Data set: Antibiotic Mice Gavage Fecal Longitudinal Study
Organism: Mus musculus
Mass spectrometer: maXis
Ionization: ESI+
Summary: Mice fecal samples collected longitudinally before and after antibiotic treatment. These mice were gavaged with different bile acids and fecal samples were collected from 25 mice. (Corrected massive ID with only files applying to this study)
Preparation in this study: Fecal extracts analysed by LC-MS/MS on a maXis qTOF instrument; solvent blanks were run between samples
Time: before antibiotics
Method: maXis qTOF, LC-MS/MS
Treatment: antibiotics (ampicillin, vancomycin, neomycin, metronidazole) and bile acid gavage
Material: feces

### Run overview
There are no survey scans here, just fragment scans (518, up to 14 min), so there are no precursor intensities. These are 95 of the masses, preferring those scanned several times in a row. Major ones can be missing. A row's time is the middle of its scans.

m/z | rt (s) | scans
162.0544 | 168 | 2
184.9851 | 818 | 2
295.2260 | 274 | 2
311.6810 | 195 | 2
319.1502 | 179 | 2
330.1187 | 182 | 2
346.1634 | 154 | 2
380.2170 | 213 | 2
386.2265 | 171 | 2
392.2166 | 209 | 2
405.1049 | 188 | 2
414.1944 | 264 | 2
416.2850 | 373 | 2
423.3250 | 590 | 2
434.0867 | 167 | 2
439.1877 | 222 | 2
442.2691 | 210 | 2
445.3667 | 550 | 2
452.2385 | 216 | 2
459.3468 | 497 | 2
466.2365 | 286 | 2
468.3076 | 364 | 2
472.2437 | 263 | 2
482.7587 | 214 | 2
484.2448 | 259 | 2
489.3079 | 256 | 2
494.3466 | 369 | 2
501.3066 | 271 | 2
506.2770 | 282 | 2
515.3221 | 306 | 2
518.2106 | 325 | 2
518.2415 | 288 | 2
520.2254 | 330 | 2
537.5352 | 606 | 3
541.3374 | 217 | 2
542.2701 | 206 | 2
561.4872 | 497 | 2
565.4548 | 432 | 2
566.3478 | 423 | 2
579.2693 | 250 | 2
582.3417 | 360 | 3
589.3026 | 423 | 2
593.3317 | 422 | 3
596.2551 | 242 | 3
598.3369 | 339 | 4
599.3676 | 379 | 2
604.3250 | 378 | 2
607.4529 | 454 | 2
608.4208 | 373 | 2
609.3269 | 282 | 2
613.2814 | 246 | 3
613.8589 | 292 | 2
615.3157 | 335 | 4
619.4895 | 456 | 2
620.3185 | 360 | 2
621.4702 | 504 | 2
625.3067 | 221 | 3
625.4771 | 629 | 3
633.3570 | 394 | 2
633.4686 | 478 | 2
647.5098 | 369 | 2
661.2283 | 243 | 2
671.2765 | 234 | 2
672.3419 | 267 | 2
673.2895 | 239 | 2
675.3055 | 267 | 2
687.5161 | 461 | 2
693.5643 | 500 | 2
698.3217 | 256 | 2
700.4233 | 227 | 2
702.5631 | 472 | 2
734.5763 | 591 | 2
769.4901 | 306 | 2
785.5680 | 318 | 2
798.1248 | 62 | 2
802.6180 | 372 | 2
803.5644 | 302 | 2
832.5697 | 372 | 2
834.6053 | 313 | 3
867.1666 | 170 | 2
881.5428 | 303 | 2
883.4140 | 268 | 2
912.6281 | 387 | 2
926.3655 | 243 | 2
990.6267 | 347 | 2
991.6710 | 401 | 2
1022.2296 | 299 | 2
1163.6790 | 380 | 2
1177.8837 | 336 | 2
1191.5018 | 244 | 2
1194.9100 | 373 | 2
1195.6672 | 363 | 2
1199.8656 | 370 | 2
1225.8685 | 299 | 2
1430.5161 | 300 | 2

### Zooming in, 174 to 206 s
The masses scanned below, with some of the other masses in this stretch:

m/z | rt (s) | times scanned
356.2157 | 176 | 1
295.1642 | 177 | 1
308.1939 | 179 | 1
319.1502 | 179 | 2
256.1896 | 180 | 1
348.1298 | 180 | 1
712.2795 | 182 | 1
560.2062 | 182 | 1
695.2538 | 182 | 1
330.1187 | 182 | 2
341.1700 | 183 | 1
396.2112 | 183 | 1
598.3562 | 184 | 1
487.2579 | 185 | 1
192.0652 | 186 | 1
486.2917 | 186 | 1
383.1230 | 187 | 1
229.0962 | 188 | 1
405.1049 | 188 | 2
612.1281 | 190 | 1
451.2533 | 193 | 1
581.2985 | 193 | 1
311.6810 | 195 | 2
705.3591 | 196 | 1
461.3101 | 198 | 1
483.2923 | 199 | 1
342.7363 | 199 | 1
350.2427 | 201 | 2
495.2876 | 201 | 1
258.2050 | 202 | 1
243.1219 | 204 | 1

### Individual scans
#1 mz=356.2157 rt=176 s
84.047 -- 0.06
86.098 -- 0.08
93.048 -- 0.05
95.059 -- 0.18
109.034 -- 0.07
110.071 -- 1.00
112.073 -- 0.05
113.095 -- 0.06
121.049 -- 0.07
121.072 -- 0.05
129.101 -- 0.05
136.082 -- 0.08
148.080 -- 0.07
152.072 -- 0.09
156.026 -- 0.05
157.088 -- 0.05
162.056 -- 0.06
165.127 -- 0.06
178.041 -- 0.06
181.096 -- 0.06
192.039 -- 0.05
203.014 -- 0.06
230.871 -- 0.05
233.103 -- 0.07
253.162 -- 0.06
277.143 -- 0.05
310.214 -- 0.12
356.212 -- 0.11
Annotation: Best ion formula, uncertain: C17H30N3O5+. This scan alone may not settle the call.
Possible structures for C17H29N3O5 [M+H]+ (probability):
N(alpha)-acetyl-N(tele)-(1,4-dihydroxynonan-3-yl)-histidine, CCCCCC(O)C(CCO)n1cnc(CC(NC(C)=O)C(=O)O)c1 (0.30)
COC(CCCCCCCC(=O)NC(Cc1cnc[nH]1)C(=O)O)OC (in silico) (0.06)
none of these (0.64)
Peak assignments:
95.059 C5H7N2+
110.071 C5H8N3+
113.095 C7H13O+
121.049 C4H9O4+
129.101 C6H13N2O+
162.056 C9H8NO2+
165.127 C11H17O+
181.096 C9H13N2O2+
192.039 C8H6N3O3+
277.143 C16H21O4+
310.214 C16H28N3O3+ loss of CH2O2

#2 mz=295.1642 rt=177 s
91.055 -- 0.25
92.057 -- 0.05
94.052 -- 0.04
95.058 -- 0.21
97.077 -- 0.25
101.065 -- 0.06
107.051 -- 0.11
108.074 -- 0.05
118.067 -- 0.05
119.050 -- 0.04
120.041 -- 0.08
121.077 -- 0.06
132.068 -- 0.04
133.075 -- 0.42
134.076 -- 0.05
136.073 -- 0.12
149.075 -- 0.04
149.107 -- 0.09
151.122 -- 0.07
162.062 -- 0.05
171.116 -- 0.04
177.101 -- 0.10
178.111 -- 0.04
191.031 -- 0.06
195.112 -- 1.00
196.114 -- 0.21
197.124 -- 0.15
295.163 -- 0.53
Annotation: Best ion formula, uncertain: C15H23N2O4+.
Possible structures for C15H22N2O4 [M+H]+ (probability):
CC(C)(C)OC(=O)NCCNC(=O)OCc1ccccc1 (0.07)
CC(C)(C)OC(=O)NC(CO)C(=O)NCc1ccccc1 (0.04)
methyl 4-amino-N-(tert-butoxycarbonyl)phenylalaninate, COC(=O)C(Cc1ccc(N)cc1)NC(=O)OC(C)(C)C (0.03)
none of these (0.86)
Peak assignments:
97.077 C5H9N2+
119.050 C8H7O+
121.077 C7H9N2+
133.075 C8H9N2+
149.107 C9H13N2+
151.122 C9H15N2+
171.116 C13H15+
177.101 C10H13N2O+
195.112 C10H15N2O2+
295.163 precursor

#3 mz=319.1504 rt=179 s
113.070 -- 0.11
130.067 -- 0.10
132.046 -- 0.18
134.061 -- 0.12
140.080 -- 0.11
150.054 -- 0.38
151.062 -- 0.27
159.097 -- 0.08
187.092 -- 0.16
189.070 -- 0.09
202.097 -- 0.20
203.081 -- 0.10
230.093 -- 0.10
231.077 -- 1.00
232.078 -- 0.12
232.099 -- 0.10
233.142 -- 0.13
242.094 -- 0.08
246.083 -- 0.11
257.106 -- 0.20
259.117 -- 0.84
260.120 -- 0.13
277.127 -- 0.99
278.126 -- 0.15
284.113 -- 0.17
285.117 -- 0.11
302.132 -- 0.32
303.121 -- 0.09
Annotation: Likely formula C14H18N6O3 ([M+H]+, ion C14H19N6O3+).
Peak assignments:
113.070 C5H9N2O+
150.054 C8H8NO2+
151.062 C6H7N4O+
202.097 C11H12N3O+
203.081 C11H11N2O2+
230.093 C12H12N3O2+ loss of C2H7N3O
231.077 C12H11N2O3+ loss of C2H8N4
259.117 C13H15N4O2+ loss of CH4N2O
278.126 C12H16N5O3+ loss of C2H3N
284.113 C14H14N5O2+ loss of H2O + NH3
303.121 C13H15N6O3+ loss of CH4

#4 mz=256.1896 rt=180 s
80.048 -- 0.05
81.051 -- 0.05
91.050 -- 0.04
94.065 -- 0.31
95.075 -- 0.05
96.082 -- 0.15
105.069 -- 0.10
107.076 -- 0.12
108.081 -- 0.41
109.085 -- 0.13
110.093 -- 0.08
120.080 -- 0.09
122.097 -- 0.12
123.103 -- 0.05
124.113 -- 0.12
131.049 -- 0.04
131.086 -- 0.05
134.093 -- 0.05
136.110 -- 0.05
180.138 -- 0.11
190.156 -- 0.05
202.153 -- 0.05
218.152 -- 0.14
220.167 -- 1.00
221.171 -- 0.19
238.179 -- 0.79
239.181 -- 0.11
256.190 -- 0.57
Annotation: Likely formula C14H25NO3 ([M+H]+, ion C14H26NO3+).
Peak assignments:
94.065 C6H8N+
105.069 C8H9+
108.081 C7H10N+
120.080 C8H10N+
122.097 C8H12N+
124.113 C8H14N+
131.086 C10H11+
180.138 C11H18NO+ loss of C3H8O2
238.179 C14H24NO2+ loss of H2O
256.190 precursor

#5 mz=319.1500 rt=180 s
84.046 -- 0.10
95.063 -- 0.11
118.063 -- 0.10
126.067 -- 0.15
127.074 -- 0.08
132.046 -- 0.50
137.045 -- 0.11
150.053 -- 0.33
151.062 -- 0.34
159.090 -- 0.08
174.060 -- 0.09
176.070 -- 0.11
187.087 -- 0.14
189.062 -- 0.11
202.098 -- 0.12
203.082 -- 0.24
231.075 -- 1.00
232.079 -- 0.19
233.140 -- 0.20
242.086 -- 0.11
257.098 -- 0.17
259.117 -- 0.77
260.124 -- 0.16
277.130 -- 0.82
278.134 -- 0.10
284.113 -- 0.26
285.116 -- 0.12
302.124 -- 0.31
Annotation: Likely formula C14H18N6O3 ([M+H]+, ion C14H19N6O3+).
Peak assignments:
127.074 C7H11O2+
137.045 C5H5N4O+
150.053 C6H6N4O+•
151.062 C6H7N4O+
176.070 C10H10NO2+
187.087 C11H11N2O+
203.082 C11H11N2O2+
231.075 C10H9N5O2+•
233.140 C12H17N4O+ loss of C2H2N2O2
259.117 C13H15N4O2+ loss of CH4N2O
277.130 C13H17N4O3+ loss of CH2N2
284.113 C14H14N5O2+ loss of H2O + NH3
302.124 C14H16N5O3+ loss of NH3

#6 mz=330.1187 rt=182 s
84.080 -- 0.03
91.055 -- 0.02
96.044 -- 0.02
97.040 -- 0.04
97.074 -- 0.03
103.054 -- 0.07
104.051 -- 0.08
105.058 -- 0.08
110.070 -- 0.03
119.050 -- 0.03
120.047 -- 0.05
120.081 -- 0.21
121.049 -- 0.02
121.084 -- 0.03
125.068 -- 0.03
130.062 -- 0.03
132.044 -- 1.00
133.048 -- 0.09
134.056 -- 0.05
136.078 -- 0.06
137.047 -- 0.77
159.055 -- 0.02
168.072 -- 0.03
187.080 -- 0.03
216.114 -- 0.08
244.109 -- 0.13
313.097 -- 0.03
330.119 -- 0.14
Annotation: The ion is C15H16N5O4+.
Peak assignments:
97.040 C4H5N2O+
103.054 C8H7+
120.081 C8H10N+
132.044 C8H6NO+
134.056 C3H8N3O3+
137.047 C7H7NO2+•
216.114 C12H14N3O+
244.109 C13H14N3O2+ loss of C2H2N2O2
330.119 precursor

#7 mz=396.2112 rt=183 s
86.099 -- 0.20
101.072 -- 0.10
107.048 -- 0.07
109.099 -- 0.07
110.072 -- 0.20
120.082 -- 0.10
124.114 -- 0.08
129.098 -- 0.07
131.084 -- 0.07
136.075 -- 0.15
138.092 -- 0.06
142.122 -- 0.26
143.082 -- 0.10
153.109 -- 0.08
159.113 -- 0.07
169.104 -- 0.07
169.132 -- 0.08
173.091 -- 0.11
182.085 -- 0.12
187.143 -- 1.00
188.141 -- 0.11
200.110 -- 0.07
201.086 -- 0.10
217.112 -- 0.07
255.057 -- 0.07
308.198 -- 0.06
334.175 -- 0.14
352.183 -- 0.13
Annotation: Best ion formula, uncertain: C19H30N3O6+.
Possible structures for C19H29N3O6 [M+H]+ (probability):
Thr-Ile-Tyr, CCC(C)C(NC(=O)C(N)C(C)O)C(=O)NC(Cc1ccc(O)cc1)C(=O)O (0.14)
Thr-Leu-Tyr, CC(C)CC(NC(=O)C(N)C(C)O)C(=O)NC(Cc1ccc(O)cc1)C(=O)O (0.09)
Leu-Thr-Tyr, CC(C)CC(N)C(=O)NC(C(=O)NC(Cc1ccc(O)cc1)C(=O)O)C(C)O (0.04)
none of these (0.73)
Peak assignments:
101.072 C4H9N2O+
110.072 C5H8N3+
136.075 C8H10NO+
142.122 C8H16NO+
143.082 C6H11N2O2+
159.113 C7H15N2O2+
173.091 C7H13N2O3+
187.143 C9H19N2O2+
201.086 C8H13N2O4+
334.175 C17H24N3O4+ loss of C2H6O2

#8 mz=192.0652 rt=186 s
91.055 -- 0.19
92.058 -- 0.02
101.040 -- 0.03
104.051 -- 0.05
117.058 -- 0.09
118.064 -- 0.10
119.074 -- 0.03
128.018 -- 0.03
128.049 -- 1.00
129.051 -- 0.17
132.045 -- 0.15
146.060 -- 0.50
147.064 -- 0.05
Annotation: [M+H]+ of (2-oxo-2,3-dihydro-1H-indol-3-yl)acetic acid (C10H9NO3); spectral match. O=C(O)CC1C(=O)Nc2ccccc21 The spectrum does not separate it from 2-oxo-1,2,3,4-tetrahydroquinoline-4-carboxylic acid (O=C1CC(C(=O)O)c2ccccc2N1). Class: Organoheterocyclic compounds / Indoles and derivatives.
Peak assignments:
91.055 C7H7+
118.064 C8H8N+ loss of C2H2O3
128.049 C9H6N+ loss of CH2O2 + H2O
132.045 C8H6NO+ loss of C2H4O2
146.060 C9H8NO+ loss of CH2O2

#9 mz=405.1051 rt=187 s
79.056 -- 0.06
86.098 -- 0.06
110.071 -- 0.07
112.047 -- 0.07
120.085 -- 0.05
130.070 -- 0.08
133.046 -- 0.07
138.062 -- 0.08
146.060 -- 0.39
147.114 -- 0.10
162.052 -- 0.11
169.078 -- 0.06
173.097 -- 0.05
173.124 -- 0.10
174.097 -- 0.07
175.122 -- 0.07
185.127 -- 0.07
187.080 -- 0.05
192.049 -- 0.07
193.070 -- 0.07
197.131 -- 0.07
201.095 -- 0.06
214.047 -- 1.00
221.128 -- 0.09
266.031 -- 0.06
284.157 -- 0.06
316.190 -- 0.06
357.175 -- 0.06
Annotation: Elutes with scan 8, and the two masses fit one molecule, C10H9NO3, as [M+H]+ there and [2M+Na]+ here. Likely (2-oxo-2,3-dihydro-1H-indol-3-yl)acetic acid, O=C(O)CC1C(O)=Nc2ccccc21 (C10H9NO3, [2M+Na]+). Class: Indoles and derivatives. This ion alone may not settle the call.
Peak assignments:
146.060 C9H8NO+ from *CC1C(O)=Nc2ccccc21
162.052 C7H9NNaO2+
173.097 C12H13O+
214.047 C10H9NNaO3+

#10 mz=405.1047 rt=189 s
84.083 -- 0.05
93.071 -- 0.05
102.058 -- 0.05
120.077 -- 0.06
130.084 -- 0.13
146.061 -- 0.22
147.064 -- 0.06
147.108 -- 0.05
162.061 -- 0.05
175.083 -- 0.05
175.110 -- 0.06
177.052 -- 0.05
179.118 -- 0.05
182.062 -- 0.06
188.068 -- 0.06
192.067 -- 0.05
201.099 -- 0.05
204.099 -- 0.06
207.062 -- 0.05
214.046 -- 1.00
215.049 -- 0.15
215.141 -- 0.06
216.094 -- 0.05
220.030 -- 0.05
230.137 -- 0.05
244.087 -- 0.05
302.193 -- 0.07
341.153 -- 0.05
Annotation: Appears at about the same time as scan 8, and the two masses fit one molecule, C10H9NO3, as [M+H]+ there and [2M+Na]+ here. Likely (2-oxo-2,3-dihydro-1H-indol-3-yl)acetic acid, O=C(O)CC1C(O)=Nc2ccccc21 (C10H9NO3, [2M+Na]+). Class: Indoles and derivatives. This ion alone may not settle the call.
Peak assignments:
120.077 C6H11NNa+
175.083 C8H12N2NaO+
177.052 C8H10NaO3+
188.068 C9H11NNaO2+
214.046 C10H9NNaO3+

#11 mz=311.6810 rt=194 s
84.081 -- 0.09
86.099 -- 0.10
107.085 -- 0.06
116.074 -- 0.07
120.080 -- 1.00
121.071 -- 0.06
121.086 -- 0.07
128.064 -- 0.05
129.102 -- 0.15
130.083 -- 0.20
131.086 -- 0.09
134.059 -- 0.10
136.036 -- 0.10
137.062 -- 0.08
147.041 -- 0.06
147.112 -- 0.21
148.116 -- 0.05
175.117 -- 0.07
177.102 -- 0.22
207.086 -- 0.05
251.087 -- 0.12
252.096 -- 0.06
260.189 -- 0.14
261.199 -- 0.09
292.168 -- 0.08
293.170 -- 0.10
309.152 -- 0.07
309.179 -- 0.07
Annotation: By mass alone: 107.085 C8H11+, 84.081 C5H10N+.

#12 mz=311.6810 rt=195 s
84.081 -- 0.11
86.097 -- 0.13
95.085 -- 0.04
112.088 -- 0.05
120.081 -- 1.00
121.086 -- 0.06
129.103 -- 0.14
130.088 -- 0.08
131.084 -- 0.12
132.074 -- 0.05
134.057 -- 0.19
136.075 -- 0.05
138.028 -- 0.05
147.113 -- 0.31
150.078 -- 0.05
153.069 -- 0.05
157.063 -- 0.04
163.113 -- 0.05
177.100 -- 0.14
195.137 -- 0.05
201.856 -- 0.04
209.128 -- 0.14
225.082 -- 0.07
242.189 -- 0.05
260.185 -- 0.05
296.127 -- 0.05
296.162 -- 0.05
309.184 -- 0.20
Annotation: By mass alone: 86.097 C5H12N+, 84.081 C5H10N+.

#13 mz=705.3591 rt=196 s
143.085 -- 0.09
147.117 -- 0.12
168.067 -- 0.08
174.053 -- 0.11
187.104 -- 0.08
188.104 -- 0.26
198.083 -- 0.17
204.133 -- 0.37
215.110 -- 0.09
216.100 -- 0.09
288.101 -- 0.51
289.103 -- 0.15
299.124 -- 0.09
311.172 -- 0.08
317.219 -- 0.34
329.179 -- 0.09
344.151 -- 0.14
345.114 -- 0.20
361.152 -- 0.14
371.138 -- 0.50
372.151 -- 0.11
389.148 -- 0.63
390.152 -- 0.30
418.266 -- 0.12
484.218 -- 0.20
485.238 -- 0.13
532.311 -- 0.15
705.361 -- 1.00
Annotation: By mass alone: 147.117 C11H15+, 143.085 C11H11+.

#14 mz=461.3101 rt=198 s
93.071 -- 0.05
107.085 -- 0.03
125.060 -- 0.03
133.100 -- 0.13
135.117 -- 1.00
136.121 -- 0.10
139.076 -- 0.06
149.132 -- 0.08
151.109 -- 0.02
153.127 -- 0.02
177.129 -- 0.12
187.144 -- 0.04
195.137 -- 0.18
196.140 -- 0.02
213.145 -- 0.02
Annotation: Best ion formula, uncertain: C24H45O8+.
Peak assignments:
133.100 C10H13+
135.117 C10H15+
139.076 C8H11O2+
149.132 C11H17+
195.137 C12H19O2+

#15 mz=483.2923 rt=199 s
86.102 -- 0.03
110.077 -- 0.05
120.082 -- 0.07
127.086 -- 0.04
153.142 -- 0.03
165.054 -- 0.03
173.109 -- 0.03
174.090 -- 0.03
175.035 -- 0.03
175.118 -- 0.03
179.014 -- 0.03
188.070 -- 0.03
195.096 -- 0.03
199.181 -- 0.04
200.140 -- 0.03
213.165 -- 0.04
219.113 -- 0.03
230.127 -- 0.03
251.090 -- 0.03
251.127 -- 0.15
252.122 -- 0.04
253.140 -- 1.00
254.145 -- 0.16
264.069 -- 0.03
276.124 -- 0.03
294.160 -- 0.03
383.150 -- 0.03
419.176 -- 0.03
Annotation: The ion is C24H44NaO8+. This scan alone may not settle the call.
Peak assignments:
253.140 C12H22NaO4+

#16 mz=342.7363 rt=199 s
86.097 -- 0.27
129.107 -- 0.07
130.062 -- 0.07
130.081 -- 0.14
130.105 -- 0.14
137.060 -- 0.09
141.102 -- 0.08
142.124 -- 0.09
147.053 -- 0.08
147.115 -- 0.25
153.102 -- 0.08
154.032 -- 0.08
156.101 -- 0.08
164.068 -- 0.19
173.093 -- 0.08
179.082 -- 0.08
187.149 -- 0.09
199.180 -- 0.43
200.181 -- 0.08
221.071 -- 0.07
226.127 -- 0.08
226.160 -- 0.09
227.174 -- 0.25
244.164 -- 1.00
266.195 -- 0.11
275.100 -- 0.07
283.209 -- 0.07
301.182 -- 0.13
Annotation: By mass alone: 86.097 C5H12N+.

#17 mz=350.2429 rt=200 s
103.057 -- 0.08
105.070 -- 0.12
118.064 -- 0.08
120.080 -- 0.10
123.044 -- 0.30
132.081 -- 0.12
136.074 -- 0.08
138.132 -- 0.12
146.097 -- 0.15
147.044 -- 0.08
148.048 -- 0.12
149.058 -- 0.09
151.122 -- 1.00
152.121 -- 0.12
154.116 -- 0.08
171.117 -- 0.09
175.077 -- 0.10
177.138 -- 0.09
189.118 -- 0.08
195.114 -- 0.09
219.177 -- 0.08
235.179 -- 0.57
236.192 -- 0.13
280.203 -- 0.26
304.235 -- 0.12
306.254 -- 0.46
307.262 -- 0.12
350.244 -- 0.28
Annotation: Best formula C19H31N3O3 as [M+H]+; not identified further.
Peak assignments:
105.070 C8H9+
118.064 C8H8N+
120.080 C8H10N+
123.044 C7H7O2+
132.081 C9H10N+
146.097 C10H12N+
147.044 C9H7O2+
151.122 C9H15N2+
171.117 C13H15+
177.138 C11H17N2+
235.179 C14H23N2O+
280.203 C15H26N3O2+ loss of C4H6O
306.254 C18H32N3O+ loss of CO2
350.244 precursor

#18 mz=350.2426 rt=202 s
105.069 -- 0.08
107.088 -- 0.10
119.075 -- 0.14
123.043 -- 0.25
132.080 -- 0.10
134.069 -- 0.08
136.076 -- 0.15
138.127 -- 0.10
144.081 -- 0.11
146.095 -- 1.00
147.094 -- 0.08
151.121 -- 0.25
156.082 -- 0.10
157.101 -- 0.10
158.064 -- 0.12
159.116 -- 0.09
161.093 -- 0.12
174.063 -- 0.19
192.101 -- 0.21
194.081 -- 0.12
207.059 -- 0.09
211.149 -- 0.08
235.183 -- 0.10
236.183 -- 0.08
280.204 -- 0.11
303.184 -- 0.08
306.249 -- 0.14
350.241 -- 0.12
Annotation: By mass alone: 159.116 C12H15+, 157.101 C12H13+, 144.081 C10H10N+, 138.127 C9H16N+, 136.076 C8H10NO+, 132.080 C9H10N+, 105.069 C8H9+. Tentative formulas, best first: C19H32N3O3+, score 0.26.

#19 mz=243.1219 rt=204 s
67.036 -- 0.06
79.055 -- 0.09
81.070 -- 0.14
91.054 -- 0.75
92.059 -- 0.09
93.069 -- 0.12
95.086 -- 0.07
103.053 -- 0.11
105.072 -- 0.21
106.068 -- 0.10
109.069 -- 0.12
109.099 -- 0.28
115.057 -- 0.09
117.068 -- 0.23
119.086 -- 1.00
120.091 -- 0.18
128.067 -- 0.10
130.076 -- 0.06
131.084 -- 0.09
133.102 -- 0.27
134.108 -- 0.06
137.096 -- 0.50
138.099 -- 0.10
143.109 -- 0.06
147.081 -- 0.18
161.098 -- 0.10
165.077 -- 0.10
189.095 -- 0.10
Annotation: Best ion formula, uncertain: C12H19O5+. This scan alone may not settle the call.
Peak assignments:
79.055 C6H7+
81.070 C6H9+
91.054 C7H7+
93.069 C7H9+
95.086 C7H11+
119.086 C9H11+
133.102 C10H13+
137.096 C9H13O+

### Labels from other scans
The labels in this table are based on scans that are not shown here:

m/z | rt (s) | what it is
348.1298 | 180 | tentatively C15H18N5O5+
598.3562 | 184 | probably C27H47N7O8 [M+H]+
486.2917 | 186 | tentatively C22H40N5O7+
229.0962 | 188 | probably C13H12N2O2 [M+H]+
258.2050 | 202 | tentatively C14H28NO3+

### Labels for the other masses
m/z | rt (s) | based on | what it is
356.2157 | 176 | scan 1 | tentatively C17H30N3O5+
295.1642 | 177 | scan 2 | tentatively C15H23N2O4+
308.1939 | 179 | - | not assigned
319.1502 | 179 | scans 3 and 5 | probably C14H18N6O3 [M+H]+
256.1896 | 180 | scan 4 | probably C14H25NO3 [M+H]+
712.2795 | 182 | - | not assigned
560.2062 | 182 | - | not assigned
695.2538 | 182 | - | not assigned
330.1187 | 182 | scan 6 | C15H16N5O4+
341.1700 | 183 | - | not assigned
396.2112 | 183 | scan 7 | tentatively C19H30N3O6+
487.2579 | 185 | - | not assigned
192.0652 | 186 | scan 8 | putatively (2-oxo-2,3-dihydro-1H-indol-3-yl)acetic acid or an isomer, C10H9NO3 [M+H]+
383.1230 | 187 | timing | probably [2M+H]+ of the molecule that gives 192.0652 (putatively (2-oxo-2,3-dihydro-1H-indol-3-yl)acetic acid or an isomer)
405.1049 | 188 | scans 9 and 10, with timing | probably [2M+Na]+ of the molecule that gives 192.0652 (putatively (2-oxo-2,3-dihydro-1H-indol-3-yl)acetic acid or an isomer)
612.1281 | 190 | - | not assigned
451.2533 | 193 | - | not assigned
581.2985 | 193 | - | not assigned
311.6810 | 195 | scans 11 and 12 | not assigned
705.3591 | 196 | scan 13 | not assigned
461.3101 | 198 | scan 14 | tentatively C24H45O8+
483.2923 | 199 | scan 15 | probably C24H44NaO8+
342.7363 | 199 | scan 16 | not assigned
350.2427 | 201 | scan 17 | probably C19H31N3O3 [M+H]+
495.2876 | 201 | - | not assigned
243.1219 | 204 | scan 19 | tentatively C12H19O5+

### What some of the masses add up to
- At 186 s, 3 masses probably come from one molecule, putatively (2-oxo-2,3-dihydro-1H-indol-3-yl)acetic acid or an isomer (C10H9NO3): 192.0652 [M+H]+, 383.1230 [2M+H]+ and 405.1049 [2M+Na]+.